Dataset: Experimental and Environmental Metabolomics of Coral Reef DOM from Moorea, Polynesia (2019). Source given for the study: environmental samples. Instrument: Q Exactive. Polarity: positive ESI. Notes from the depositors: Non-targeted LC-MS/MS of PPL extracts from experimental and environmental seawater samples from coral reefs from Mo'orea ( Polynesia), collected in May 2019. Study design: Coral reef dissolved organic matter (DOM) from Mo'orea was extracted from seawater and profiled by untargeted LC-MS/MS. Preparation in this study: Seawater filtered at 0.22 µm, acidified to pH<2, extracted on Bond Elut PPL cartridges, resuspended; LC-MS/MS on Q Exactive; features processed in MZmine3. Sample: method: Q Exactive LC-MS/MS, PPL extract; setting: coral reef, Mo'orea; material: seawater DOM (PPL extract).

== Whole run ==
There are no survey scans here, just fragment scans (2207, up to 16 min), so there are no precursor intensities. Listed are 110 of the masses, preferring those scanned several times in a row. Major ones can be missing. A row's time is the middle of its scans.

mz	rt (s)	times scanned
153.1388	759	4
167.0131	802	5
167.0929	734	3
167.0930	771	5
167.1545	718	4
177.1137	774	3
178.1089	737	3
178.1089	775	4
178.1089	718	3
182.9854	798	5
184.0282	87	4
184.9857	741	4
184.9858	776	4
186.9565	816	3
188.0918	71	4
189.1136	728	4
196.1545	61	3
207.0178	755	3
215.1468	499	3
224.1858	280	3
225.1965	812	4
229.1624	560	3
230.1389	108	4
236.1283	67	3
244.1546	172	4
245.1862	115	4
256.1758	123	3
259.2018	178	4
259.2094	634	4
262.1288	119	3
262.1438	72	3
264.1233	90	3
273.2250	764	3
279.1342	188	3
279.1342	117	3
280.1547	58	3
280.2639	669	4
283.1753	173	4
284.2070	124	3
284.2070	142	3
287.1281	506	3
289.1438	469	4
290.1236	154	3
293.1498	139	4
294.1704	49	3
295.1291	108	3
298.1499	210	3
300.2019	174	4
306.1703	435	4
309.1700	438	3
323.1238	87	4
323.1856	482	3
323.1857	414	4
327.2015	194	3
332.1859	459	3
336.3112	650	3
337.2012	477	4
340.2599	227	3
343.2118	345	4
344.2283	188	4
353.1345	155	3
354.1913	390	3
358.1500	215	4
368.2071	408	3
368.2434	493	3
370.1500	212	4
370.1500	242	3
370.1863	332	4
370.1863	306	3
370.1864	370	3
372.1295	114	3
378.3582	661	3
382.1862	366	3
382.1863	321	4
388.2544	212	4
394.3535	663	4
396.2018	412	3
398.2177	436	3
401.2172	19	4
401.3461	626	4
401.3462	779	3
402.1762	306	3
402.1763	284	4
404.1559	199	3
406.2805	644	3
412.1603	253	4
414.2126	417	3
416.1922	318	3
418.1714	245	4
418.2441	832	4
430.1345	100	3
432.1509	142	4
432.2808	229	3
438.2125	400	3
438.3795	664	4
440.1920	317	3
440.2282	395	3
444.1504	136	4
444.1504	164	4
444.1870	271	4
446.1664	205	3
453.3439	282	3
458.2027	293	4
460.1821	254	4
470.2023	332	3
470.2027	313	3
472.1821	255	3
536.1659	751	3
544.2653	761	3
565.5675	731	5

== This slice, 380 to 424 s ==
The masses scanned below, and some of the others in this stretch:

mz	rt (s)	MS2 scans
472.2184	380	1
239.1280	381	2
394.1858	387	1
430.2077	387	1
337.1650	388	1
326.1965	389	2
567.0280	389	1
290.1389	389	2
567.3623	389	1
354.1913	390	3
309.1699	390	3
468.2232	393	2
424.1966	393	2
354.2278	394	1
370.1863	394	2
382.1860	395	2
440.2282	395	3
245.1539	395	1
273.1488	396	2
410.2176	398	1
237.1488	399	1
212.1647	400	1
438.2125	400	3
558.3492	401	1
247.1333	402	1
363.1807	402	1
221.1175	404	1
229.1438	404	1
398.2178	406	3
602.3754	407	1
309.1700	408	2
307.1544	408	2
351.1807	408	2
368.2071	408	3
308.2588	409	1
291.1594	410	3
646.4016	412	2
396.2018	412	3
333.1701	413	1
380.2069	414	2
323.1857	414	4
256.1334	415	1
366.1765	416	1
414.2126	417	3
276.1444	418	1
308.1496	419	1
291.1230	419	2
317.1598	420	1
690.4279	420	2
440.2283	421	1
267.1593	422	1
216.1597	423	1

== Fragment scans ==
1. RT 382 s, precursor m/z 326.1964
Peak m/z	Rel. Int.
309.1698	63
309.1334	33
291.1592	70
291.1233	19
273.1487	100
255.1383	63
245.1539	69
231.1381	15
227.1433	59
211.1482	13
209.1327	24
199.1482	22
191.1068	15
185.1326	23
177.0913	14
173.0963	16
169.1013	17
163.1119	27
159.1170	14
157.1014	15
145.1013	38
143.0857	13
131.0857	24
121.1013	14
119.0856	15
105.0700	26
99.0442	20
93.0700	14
Ion C17H28NO5+, likely [M+NH4]+ of C17H24O5; structure open. (p = 0.98).
Assigned peaks:
  309.1698: C17H25O5+ loss of NH3
  291.1592: C17H23O4+ loss of H2O + NH3
  273.1487: C17H21O3+ loss of 2 H2O + NH3
  255.1383: C17H19O2+
  245.1539: C16H21O2+
  231.1381: C15H19O2+
  227.1433: C16H19O+
  211.1482: C16H19+
  209.1327: C16H17+
  199.1482: C15H19+
  191.1068: C12H15O2+ loss of C5H13NO3
  185.1326: C14H17+
  177.0913: C11H13O2+ loss of C6H15NO3
  173.0963: C12H13O+
  169.1013: C13H13+
  163.1119: C11H15O+ loss of C6H13NO4
  159.1170: C12H15+ loss of C5H13NO5
  157.1014: C12H13+
  145.1013: C11H13+ loss of C6H15NO5
  143.0857: C11H11+
  131.0857: C10H11+ loss of C7H17NO5
  121.1013: C9H13+
  119.0856: C9H11+
  105.0700: C8H9+
  99.0442: C5H7O2+
  93.0700: C7H9+

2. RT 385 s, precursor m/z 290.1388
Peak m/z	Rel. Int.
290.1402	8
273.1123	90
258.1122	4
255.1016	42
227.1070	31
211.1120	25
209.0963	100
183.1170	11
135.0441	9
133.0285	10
Ion formula C16H20NO4+; adduct and structure open. (p = 1.00).
Assigned peaks:
  290.1402: precursor
  273.1123: C16H17O4+ loss of NH3
  258.1122: C15H16NO3+ loss of CH4O
  255.1016: C16H15O3+ loss of H2O + NH3
  227.1070: C15H15O2+ loss of CH5NO2
  211.1120: C15H15O+ loss of CH5NO3
  209.0963: C15H13O+
  183.1170: C14H15+ loss of C2H5NO4
  135.0441: C8H7O2+ loss of C8H13NO2
  133.0285: C8H5O2+ loss of C8H15NO2

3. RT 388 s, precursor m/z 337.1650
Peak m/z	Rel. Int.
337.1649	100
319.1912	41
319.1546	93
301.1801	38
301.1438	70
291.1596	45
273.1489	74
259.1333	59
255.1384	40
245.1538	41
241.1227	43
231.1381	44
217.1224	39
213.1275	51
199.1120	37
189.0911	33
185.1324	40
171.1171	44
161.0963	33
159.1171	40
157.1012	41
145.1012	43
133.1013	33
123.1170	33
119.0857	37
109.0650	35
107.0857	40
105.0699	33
Ion formula C18H25O6+; adduct and structure open. (p = 1.00).
Assigned peaks:
  337.1649: precursor
  319.1546: C18H23O5+ loss of H2O
  301.1438: C18H21O4+ loss of 2 H2O
  291.1596: C17H23O4+ loss of CH2O2
  273.1489: C17H21O3+ loss of CH2O2 + H2O
  259.1333: C16H19O3+ loss of C2H6O3
  255.1384: C17H19O2+
  245.1538: C16H21O2+ loss of C2H4O4
  241.1227: C16H17O2+
  231.1381: C15H19O2+ loss of C3H6O4
  217.1224: C14H17O2+ loss of C4H8O4
  213.1275: C15H17O+ loss of C3H8O5
  199.1120: C14H15O+ loss of C4H10O5
  189.0911: C12H13O2+ loss of C6H12O4
  185.1324: C14H17+ loss of C4H8O6
  171.1171: C13H15+ loss of C5H10O6
  161.0963: C11H13O+ loss of C7H12O5
  159.1171: C12H15+ loss of C6H10O6
  157.1012: C12H13+ loss of C6H12O6
  145.1012: C11H13+ loss of C7H12O6
  133.1013: C10H13+
  123.1170: C9H15+
  119.0857: C9H11+
  109.0650: C7H9O+
  107.0857: C8H11+
  105.0699: C8H9+

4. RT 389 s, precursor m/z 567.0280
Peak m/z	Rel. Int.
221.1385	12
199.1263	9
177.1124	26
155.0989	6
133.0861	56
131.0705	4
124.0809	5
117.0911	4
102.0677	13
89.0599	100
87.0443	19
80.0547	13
Low-mass fragments fit 133.0861 C6H13O3+, 89.0599 C4H9O2+, 87.0443 C4H7O2+. Possible markers: 133.0861 (polyethylene glycol unit), 89.0599 (polyethylene glycol unit). No formula scored well. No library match.

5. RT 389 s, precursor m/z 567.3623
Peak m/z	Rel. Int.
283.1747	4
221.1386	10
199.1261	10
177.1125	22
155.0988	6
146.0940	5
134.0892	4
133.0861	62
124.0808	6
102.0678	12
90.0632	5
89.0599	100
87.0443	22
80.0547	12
Low-mass fragments fit 133.0861 C6H13O3+, 89.0599 C4H9O2+, 87.0443 C4H7O2+. Possible markers: 133.0861 (polyethylene glycol unit), 89.0599 (polyethylene glycol unit). No formula scored well. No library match.

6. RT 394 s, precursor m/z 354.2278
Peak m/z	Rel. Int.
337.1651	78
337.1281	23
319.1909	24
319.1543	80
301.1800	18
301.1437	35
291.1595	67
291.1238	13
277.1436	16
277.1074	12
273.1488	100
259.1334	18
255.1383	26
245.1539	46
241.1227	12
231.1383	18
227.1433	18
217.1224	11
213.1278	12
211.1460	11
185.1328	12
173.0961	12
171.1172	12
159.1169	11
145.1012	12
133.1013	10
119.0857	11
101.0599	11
Ion C19H32NO5+, likely [M+NH4]+ of C19H28O5; structure open. (p = 0.75).
Assigned peaks:
  319.1909: C19H27O4+ loss of H2O + NH3
  301.1800: C19H25O3+ loss of 2 H2O + NH3
  291.1595: C17H23O4+
  277.1436: C16H21O4+
  273.1488: C17H21O3+
  259.1334: C16H19O3+
  255.1383: C17H19O2+
  245.1539: C16H21O2+
  241.1227: C16H17O2+
  227.1433: C16H19O+
  185.1328: C14H17+
  173.0961: C12H13O+
  171.1172: C13H15+
  159.1169: C12H15+ loss of C7H17NO5
  145.1012: C11H13+
  133.1013: C10H13+
  119.0857: C9H11+
  101.0599: C5H9O2+

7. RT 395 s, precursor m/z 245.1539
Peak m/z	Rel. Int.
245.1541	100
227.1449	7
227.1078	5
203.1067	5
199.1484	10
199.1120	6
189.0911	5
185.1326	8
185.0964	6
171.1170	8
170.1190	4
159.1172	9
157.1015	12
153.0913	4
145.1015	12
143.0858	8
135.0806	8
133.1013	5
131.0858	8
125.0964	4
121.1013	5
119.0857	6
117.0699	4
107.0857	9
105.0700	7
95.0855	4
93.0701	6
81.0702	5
Ion formula C16H21O2+; adduct and structure open. (p = 1.00).
Assigned peaks:
  245.1541: precursor
  203.1067: C13H15O2+ loss of C3H6
  199.1484: C15H19+ loss of CH2O2
  199.1120: C14H15O+ loss of C2H6O
  189.0911: C12H13O2+ loss of C4H8
  185.1326: C14H17+ loss of C2H4O2
  185.0964: C13H13O+ loss of C3H8O
  171.1170: C13H15+ loss of C3H6O2
  159.1172: C12H15+ loss of C4H6O2
  157.1015: C12H13+ loss of C4H8O2
  153.0913: C9H13O2+ loss of C7H8
  145.1015: C11H13+ loss of C5H8O2
  143.0858: C11H11+ loss of C5H10O2
  135.0806: C9H11O+ loss of C7H10O
  133.1013: C10H13+ loss of C6H8O2
  131.0858: C10H11+ loss of C6H10O2
  125.0964: C8H13O+ loss of C8H8O
  121.1013: C9H13+ loss of C7H8O2
  119.0857: C9H11+ loss of C7H10O2
  117.0699: C9H9+ loss of C7H12O2
  107.0857: C8H11+ loss of C8H10O2
  105.0700: C8H9+ loss of C8H12O2
  95.0855: C7H11+ loss of C9H10O2
  93.0701: C7H9+ loss of C9H12O2
  81.0702: C6H9+ loss of C10H12O2

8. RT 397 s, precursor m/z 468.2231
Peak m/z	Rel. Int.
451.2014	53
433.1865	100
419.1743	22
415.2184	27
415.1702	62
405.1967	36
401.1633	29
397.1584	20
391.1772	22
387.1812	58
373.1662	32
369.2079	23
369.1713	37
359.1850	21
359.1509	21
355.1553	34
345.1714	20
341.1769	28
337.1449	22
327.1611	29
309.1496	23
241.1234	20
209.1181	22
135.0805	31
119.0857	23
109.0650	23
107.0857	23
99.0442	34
Ion C23H34NO9+, likely [M+NH4]+ of C23H30O9; structure open. (p = 0.92).
Assigned peaks:
  433.1865: C23H29O8+ loss of H2O + NH3
  387.1812: C22H27O6+
  373.1662: C21H25O6+
  369.1713: C22H25O5+
  359.1850: C21H27O5+ loss of C2H7NO4
  355.1553: C21H23O5+
  345.1714: C20H25O5+ loss of C3H9NO4
  337.1449: C21H21O4+
  309.1496: C20H21O3+
  241.1234: C16H17O2+
  209.1181: C12H17O3+
  135.0805: C9H11O+
  119.0857: C9H11+
  109.0650: C7H9O+
  107.0857: C8H11+
  99.0442: C5H7O2+

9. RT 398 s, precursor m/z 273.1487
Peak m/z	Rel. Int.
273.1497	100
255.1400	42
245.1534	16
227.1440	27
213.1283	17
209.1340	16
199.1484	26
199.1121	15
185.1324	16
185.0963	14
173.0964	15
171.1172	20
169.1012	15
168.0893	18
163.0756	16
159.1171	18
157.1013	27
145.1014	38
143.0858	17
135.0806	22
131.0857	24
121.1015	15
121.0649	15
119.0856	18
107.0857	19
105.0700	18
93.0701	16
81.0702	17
Ion formula C17H21O3+; adduct and structure open. (p = 1.00).
Assigned peaks:
  273.1497: precursor
  245.1534: C16H21O2+ loss of CO
  227.1440: C16H19O+ loss of CH2O2
  213.1283: C15H17O+ loss of C2H4O2
  199.1484: C15H19+ loss of C2H2O3
  199.1121: C14H15O+ loss of C3H6O2
  185.1324: C14H17+ loss of C3H4O3
  185.0963: C13H13O+ loss of C4H8O2
  173.0964: C12H13O+ loss of C5H8O2
  171.1172: C13H15+ loss of C4H6O3
  169.1012: C13H13+ loss of C4H8O3
  163.0756: C10H11O2+ loss of C7H10O
  159.1171: C12H15+ loss of C5H6O3
  157.1013: C12H13+ loss of C5H8O3
  145.1014: C11H13+ loss of C6H8O3
  143.0858: C11H11+ loss of C6H10O3
  135.0806: C9H11O+ loss of C8H10O2
  131.0857: C10H11+ loss of C7H10O3
  121.1015: C9H13+ loss of C8H8O3
  121.0649: C8H9O+ loss of C9H12O2
  119.0856: C9H11+ loss of C8H10O3
  107.0857: C8H11+ loss of C9H10O3
  105.0700: C8H9+ loss of C9H12O3
  93.0701: C7H9+ loss of C10H12O3
  81.0702: C6H9+ loss of C11H12O3

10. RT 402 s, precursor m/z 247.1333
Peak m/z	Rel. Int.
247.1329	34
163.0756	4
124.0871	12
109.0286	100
Ion formula C15H19O3+; adduct and structure open. (p = 1.00).
Assigned peaks:
  247.1329: precursor
  163.0756: C10H11O2+ loss of C5H8O
  109.0286: C6H5O2+ loss of C9H14O

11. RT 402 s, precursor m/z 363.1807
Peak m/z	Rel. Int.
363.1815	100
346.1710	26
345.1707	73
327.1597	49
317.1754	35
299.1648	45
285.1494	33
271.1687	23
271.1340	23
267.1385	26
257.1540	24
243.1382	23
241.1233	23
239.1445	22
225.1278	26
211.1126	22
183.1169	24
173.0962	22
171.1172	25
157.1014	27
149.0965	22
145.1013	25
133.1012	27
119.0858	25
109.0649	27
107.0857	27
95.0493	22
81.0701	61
Ion formula C20H27O6+; adduct and structure open. (p = 1.00).
Assigned peaks:
  363.1815: precursor
  345.1707: C20H25O5+ loss of H2O
  327.1597: C20H23O4+ loss of 2 H2O
  317.1754: C19H25O4+ loss of CH2O2
  299.1648: C19H23O3+ loss of CH2O2 + H2O
  285.1494: C18H21O3+ loss of C2H6O3
  271.1687: C18H23O2+ loss of C2H4O4
  271.1340: C17H19O3+ loss of C3H8O3
  267.1385: C18H19O2+
  257.1540: C17H21O2+ loss of C3H6O4
  243.1382: C16H19O2+ loss of C4H8O4
  241.1233: C16H17O2+ loss of C4H10O4
  225.1278: C16H17O+ loss of C4H10O5
  211.1126: C15H15O+ loss of C5H12O5
  183.1169: C14H15+ loss of C6H12O6
  173.0962: C12H13O+ loss of C8H14O5
  171.1172: C13H15+ loss of C7H12O6
  157.1014: C12H13+
  149.0965: C10H13O+
  145.1013: C11H13+
  133.1012: C10H13+
  119.0858: C9H11+
  109.0649: C7H9O+
  107.0857: C8H11+
  95.0493: C6H7O+
  81.0701: C6H9+

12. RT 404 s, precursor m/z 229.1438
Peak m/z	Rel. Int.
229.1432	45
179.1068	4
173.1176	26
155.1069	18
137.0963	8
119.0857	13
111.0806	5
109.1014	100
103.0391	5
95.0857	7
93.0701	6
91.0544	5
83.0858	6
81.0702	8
Ion C12H21O4+, likely [M+H]+ of C12H20O4; structure open. (p = 0.90).
Assigned peaks:
  229.1432: precursor
  179.1068: C11H15O2+
  173.1176: C9H17O3+ loss of C3H4O
  155.1069: C9H15O2+ loss of C3H6O2
  137.0963: C9H13O+ loss of C3H8O3
  119.0857: C9H11+
  111.0806: C7H11O+ loss of C5H10O3
  109.1014: C8H13+ loss of C4H8O4
  103.0391: C4H7O3+ loss of C8H14O
  95.0857: C7H11+ loss of C5H10O4
  93.0701: C7H9+ loss of C5H12O4
  91.0544: C7H7+
  83.0858: C6H11+ loss of C6H10O4
  81.0702: C6H9+ loss of C6H12O4

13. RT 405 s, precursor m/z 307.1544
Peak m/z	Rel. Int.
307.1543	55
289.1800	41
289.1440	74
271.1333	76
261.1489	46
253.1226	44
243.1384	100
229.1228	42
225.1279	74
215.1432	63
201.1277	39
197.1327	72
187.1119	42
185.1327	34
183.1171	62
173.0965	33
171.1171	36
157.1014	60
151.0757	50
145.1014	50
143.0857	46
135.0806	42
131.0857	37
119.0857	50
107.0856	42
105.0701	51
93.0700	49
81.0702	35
Ion formula C17H23O5+; adduct and structure open. (p = 1.00).
Assigned peaks:
  307.1543: precursor
  289.1440: C17H21O4+ loss of H2O
  271.1333: C17H19O3+ loss of 2 H2O
  261.1489: C16H21O3+ loss of CH2O2
  253.1226: C17H17O2+ loss of 3 H2O
  243.1384: C16H19O2+ loss of CH2O2 + H2O
  229.1228: C15H17O2+ loss of C2H6O3
  225.1279: C16H17O+
  215.1432: C15H19O+ loss of C2H4O4
  201.1277: C14H17O+ loss of C3H6O4
  197.1327: C15H17+ loss of C2H6O5
  187.1119: C13H15O+ loss of C4H8O4
  185.1327: C14H17+ loss of C3H6O5
  183.1171: C14H15+ loss of C3H8O5
  173.0965: C12H13O+ loss of C5H10O4
  171.1171: C13H15+ loss of C4H8O5
  157.1014: C12H13+ loss of C5H10O5
  151.0757: C9H11O2+ loss of C8H12O3
  145.1014: C11H13+ loss of C6H10O5
  143.0857: C11H11+ loss of C6H12O5
  135.0806: C9H11O+ loss of C8H12O4
  131.0857: C10H11+ loss of C7H12O5
  119.0857: C9H11+ loss of C8H12O5
  107.0856: C8H11+
  105.0701: C8H9+
  93.0700: C7H9+
  81.0702: C6H9+

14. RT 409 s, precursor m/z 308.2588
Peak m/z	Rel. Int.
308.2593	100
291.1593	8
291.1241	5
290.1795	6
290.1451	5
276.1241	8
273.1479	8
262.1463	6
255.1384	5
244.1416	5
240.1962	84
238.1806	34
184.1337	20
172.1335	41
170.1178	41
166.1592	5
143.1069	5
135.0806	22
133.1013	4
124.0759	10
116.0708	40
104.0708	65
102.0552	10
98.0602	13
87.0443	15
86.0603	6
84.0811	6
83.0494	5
Ion formula C19H34NO2+; adduct and structure open. (p = 1.00).
Assigned peaks:
  308.2593: precursor
  240.1962: C14H26NO2+ loss of C5H8
  238.1806: C14H24NO2+ loss of C5H10
  184.1337: C10H18NO2+ loss of C9H16
  172.1335: C9H18NO2+ loss of C10H16
  170.1178: C9H16NO2+ loss of C10H18
  166.1592: C11H20N+ loss of C8H14O2
  143.1069: C8H15O2+ loss of C11H19N
  135.0806: C9H11O+ loss of C10H23NO
  133.1013: C10H13+ loss of C9H21NO2
  124.0759: C7H10NO+ loss of C12H24O
  116.0708: C5H10NO2+ loss of C14H24
  104.0708: C4H10NO2+
  102.0552: C4H8NO2+
  98.0602: C5H8NO+
  87.0443: C4H7O2+
  86.0603: C4H8NO+
  84.0811: C5H10N+
  83.0494: C5H7O+

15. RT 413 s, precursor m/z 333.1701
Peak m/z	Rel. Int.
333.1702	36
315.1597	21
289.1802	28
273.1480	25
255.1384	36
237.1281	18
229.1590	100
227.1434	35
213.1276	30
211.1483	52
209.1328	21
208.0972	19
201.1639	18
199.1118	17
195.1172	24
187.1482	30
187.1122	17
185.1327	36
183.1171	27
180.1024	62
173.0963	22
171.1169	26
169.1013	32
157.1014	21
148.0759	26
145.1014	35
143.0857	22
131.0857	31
Ion formula C19H25O5+; adduct and structure open. (p = 1.00).
Assigned peaks:
  333.1702: precursor
  315.1597: C19H23O4+ loss of H2O
  289.1802: C18H25O3+ loss of CO2
  273.1480: C17H21O3+ loss of C2H4O2
  255.1384: C17H19O2+ loss of C2H6O3
  237.1281: C17H17O+
  229.1590: C16H21O+ loss of C3H4O4
  227.1434: C16H19O+ loss of C3H6O4
  213.1276: C15H17O+ loss of C4H8O4
  211.1483: C16H19+ loss of C3H6O5
  209.1328: C16H17+ loss of C3H8O5
  201.1639: C15H21+ loss of C4H4O5
  199.1118: C14H15O+ loss of C5H10O4
  195.1172: C15H15+ loss of C4H10O5
  187.1482: C14H19+ loss of C5H6O5
  187.1122: C13H15O+ loss of C6H10O4
  185.1327: C14H17+ loss of C5H8O5
  183.1171: C14H15+ loss of C5H10O5
  173.0963: C12H13O+ loss of C7H12O4
  171.1169: C13H15+ loss of C6H10O5
  169.1013: C13H13+ loss of C6H12O5
  157.1014: C12H13+ loss of C7H12O5
  145.1014: C11H13+ loss of C8H12O5
  143.0857: C11H11+ loss of C8H14O5
  131.0857: C10H11+

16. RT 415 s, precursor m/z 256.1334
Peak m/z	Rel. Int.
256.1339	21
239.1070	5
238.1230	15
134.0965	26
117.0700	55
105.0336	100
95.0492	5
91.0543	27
Putatively N-Benzoyl-L-phenylalaninol (C16H17NO2, [M+H]+): O=C(NC(CO)Cc1ccccc1)c1ccccc1. Compound class: Benzenoids / Benzene and substituted derivatives.
Assigned peaks:
  256.1339: precursor
  239.1070: C16H15O2+ loss of NH3
  238.1230: C16H16NO+ loss of H2O
  134.0965: C9H12N+ loss of C7H6O2
  117.0700: C9H9+ loss of C7H9NO2
  105.0336: C7H5O+ benzoyl
  95.0492: C6H7O+ loss of C10H11NO
  91.0543: C7H7+ benzyl/tropylium

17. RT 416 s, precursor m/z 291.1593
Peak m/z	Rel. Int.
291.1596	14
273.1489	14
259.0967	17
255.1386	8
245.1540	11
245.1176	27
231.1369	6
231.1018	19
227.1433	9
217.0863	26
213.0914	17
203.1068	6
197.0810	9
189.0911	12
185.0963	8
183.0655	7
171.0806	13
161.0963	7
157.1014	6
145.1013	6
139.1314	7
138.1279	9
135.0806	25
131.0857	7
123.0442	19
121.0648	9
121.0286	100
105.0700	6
Ion formula C17H23O4+; adduct and structure open. (p = 1.00).
Assigned peaks:
  291.1596: precursor
  273.1489: C17H21O3+ loss of H2O
  255.1386: C17H19O2+ loss of 2 H2O
  245.1540: C16H21O2+ loss of CH2O2
  245.1176: C15H17O3+ loss of C2H6O
  231.1018: C14H15O3+ loss of C3H8O
  227.1433: C16H19O+ loss of CH2O2 + H2O
  217.0863: C13H13O3+ loss of C4H10O
  213.0914: C14H13O2+
  203.1068: C13H15O2+ loss of C4H8O2
  197.0810: C10H13O4+ loss of C7H10
  189.0911: C12H13O2+ loss of C5H10O2
  185.0963: C13H13O+ loss of C4H10O3
  183.0655: C9H11O4+ loss of C8H12
  171.0806: C12H11O+ loss of C5H12O3
  161.0963: C11H13O+ loss of C6H10O3
  157.1014: C12H13+ loss of C5H10O4
  145.1013: C11H13+ loss of C6H10O4
  135.0806: C9H11O+ loss of C8H12O3
  131.0857: C10H11+ loss of C7H12O4
  123.0442: C7H7O2+ loss of C10H16O2
  121.0648: C8H9O+ loss of C9H14O3
  121.0286: C7H5O2+ loss of C10H18O2
  105.0700: C8H9+ loss of C9H14O4

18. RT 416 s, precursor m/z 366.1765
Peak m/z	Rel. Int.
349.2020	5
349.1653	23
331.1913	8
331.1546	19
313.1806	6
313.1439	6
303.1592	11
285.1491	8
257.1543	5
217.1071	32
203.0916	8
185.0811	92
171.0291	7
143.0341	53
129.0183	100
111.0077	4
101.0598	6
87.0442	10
Ion C15H28NO9+, likely [M+NH4]+ of C15H24O9; structure open. (p = 0.98). Class: Carboxylic acids and derivatives.
Assigned peaks:
  217.1071: C10H17O5+ loss of C5H11NO4
  203.0916: C9H15O5+ loss of C6H13NO4
  185.0811: C9H13O4+ loss of C6H15NO5
  171.0291: C7H7O5+
  143.0341: C6H7O4+
  129.0183: C5H5O4+
  111.0077: C5H3O3+
  101.0598: C5H9O2+
  87.0442: C4H7O2+

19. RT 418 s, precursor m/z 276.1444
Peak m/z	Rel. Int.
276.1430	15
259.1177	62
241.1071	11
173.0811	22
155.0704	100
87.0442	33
Ion formula C12H22NO6+; adduct and structure open. (p = 1.00).
Assigned peaks:
  276.1430: precursor
  259.1177: C12H19O6+ loss of NH3
  241.1071: C12H17O5+ loss of H2O + NH3
  173.0811: C8H13O4+ loss of C4H9NO2
  155.0704: C8H11O3+ loss of C4H11NO3
  87.0442: C4H7O2+ loss of C8H15NO4

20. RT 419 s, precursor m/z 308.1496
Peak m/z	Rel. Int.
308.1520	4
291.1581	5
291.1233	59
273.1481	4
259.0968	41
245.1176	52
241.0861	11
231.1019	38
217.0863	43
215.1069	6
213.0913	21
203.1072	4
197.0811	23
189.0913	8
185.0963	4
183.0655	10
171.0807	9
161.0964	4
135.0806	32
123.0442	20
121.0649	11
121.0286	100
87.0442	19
Ion C16H22NO5+, likely [M+NH4]+ of C16H18O5; structure open. (p = 0.99).
Assigned peaks:
  308.1520: precursor
  291.1233: C16H19O5+ loss of NH3
  259.0968: C15H15O4+
  245.1176: C15H17O3+ loss of CH5NO2
  241.0861: C15H13O3+
  231.1019: C14H15O3+ loss of C2H7NO2
  217.0863: C13H13O3+ loss of C3H9NO2
  215.1069: C14H15O2+ loss of C2H7NO3
  213.0913: C14H13O2+
  203.1072: C13H15O2+ loss of C3H7NO3
  197.0811: C10H13O4+ loss of C6H9NO
  189.0913: C12H13O2+ loss of C4H9NO3
  185.0963: C13H13O+ loss of C3H9NO4
  183.0655: C9H11O4+ loss of C7H11NO
  171.0807: C12H11O+ loss of C4H11NO4
  161.0964: C11H13O+ loss of C5H9NO4
  135.0806: C9H11O+ loss of C7H11NO4
  123.0442: C7H7O2+ loss of C9H15NO3
  121.0649: C8H9O+ loss of C8H13NO4
  121.0286: C7H5O2+ loss of C9H17NO3
  87.0442: C4H7O2+

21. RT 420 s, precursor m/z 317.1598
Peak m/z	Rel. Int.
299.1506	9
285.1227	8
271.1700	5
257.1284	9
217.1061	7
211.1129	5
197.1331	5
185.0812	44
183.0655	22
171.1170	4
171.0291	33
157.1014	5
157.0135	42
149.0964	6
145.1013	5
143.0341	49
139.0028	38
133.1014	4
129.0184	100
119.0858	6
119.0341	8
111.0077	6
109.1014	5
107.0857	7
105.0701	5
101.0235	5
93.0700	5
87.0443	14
Ion formula C15H25O7+; adduct and structure open. (p = 0.91).
Assigned peaks:
  185.0812: C9H13O4+ loss of C6H12O3
  183.0655: C9H11O4+ loss of C6H14O3
  171.1170: C13H15+
  171.0291: C7H7O5+ loss of C8H18O2
  157.1014: C12H13+
  157.0135: C6H5O5+ loss of C9H20O2
  149.0964: C10H13O+ loss of C5H12O6
  145.1013: C11H13+
  143.0341: C6H7O4+ loss of C9H18O3
  133.1014: C10H13+ loss of C5H12O7
  129.0184: C5H5O4+ loss of C10H20O3
  119.0858: C9H11+ loss of C6H14O7
  119.0341: C4H7O4+ loss of C11H18O3
  111.0077: C5H3O3+
  109.1014: C8H13+
  107.0857: C8H11+
  105.0701: C8H9+
  101.0235: C4H5O3+
  93.0700: C7H9+
  87.0443: C4H7O2+

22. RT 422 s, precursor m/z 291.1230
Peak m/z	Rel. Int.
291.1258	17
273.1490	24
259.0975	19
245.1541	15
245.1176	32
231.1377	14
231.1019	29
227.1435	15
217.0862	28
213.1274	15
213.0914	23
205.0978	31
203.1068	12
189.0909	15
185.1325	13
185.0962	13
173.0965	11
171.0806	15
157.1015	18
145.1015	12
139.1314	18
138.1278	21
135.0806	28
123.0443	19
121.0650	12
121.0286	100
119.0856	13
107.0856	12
Comes out with scan 20, and the two masses fit one molecule, C16H18O5, as [M+NH4]+ there and [M+H]+ here. That would make the ion C16H19O5+.
Assigned peaks:
  291.1258: precursor
  259.0975: C15H15O4+ loss of CH4O
  245.1176: C15H17O3+ loss of CH2O2
  231.1019: C14H15O3+ loss of C2H4O2
  217.0862: C13H13O3+ loss of C3H6O2
  213.1274: C15H17O+ loss of CH2O4
  213.0914: C14H13O2+ loss of C2H6O3
  203.1068: C13H15O2+ loss of C3H4O3
  189.0909: C12H13O2+ loss of C4H6O3
  185.1325: C14H17+ loss of C2H2O5
  185.0962: C13H13O+ loss of C3H6O4
  173.0965: C12H13O+ loss of C4H6O4
  171.0806: C12H11O+ loss of C4H8O4
  157.1015: C12H13+ loss of C4H6O5
  145.1015: C11H13+ loss of C5H6O5
  135.0806: C9H11O+ loss of C7H8O4
  123.0443: C7H7O2+ loss of C9H12O3
  121.0650: C8H9O+ loss of C8H10O4
  121.0286: C7H5O2+ loss of C9H14O3
  119.0856: C9H11+ loss of C7H8O5
  107.0856: C8H11+ loss of C8H8O5

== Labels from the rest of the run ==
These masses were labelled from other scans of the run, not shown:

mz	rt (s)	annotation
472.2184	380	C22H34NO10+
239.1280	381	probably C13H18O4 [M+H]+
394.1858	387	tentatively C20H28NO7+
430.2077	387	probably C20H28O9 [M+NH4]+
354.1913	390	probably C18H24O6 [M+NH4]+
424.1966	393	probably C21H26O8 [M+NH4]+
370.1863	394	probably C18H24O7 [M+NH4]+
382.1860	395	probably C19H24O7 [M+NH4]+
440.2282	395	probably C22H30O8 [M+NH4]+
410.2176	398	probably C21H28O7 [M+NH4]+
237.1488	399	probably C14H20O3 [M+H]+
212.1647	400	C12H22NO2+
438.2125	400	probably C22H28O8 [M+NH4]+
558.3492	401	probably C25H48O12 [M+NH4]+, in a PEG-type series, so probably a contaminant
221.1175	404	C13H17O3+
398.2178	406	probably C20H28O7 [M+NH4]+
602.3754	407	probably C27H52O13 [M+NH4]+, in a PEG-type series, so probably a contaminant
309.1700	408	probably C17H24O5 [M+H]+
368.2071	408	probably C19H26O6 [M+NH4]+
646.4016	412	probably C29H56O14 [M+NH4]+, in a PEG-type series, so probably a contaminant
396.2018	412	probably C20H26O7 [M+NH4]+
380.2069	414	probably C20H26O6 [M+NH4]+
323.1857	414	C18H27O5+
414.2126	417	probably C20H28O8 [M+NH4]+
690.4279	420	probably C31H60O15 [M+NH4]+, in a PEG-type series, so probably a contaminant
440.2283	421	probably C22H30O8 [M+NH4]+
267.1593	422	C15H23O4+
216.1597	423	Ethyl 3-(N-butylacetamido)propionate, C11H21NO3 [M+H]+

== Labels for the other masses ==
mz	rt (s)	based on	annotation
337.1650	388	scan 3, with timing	probably [M+H]+ of the molecule that gives 354.1913 (C18H24O6)
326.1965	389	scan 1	probably C17H24O5 [M+NH4]+
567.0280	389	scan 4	not assigned
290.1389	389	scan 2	C16H20NO4+
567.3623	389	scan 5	not assigned
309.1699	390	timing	probably [M+H]+ of the molecule that gives 326.1965 (C17H24O5)
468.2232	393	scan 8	probably C23H30O9 [M+NH4]+
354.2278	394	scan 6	probably C19H28O5 [M+NH4]+
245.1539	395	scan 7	C16H21O2+
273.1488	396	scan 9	C17H21O3+
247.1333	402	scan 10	C15H19O3+
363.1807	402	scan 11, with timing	probably [M+H-H2O]+ of the molecule that gives 398.2178 (C20H28O7)
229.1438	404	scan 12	probably C12H20O4 [M+H]+
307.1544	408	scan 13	C17H23O5+
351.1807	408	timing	probably [M+H]+ of the molecule that gives 368.2071 (C19H26O6)
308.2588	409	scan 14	C19H34NO2+
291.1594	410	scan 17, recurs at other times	C17H23O4+ (perhaps background, or a peak's tail)
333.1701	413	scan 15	C19H25O5+
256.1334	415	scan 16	putatively N-Benzoyl-L-phenylalaninol, C16H17NO2 [M+H]+
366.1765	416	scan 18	probably C15H24O9 [M+NH4]+
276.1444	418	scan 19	C12H22NO6+
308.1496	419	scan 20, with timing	probably [M+NH4]+ of the molecule that gives 291.1230 (C16H18O5)
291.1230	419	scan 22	probably C16H18O5 [M+H]+
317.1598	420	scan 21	C15H25O7+

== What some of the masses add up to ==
- At 389 s, 2 masses probably come from one molecule, C17H24O5: 326.1965 [M+NH4]+ and 309.1699 [M+H]+.
- At 390 s, 2 masses probably come from one molecule, C18H24O6: 354.1913 [M+NH4]+ and 337.1650 [M+H]+.
- At 406 s, 2 masses probably come from one molecule, C20H28O7: 398.2178 [M+NH4]+ and 363.1807 [M+H-H2O]+.
- At 408 s, 2 masses probably come from one molecule, C19H26O6: 368.2071 [M+NH4]+ and 351.1807 [M+H]+.
- At 419 s, 2 masses probably come from one molecule, C16H18O5: 291.1230 [M+H]+ and 308.1496 [M+NH4]+.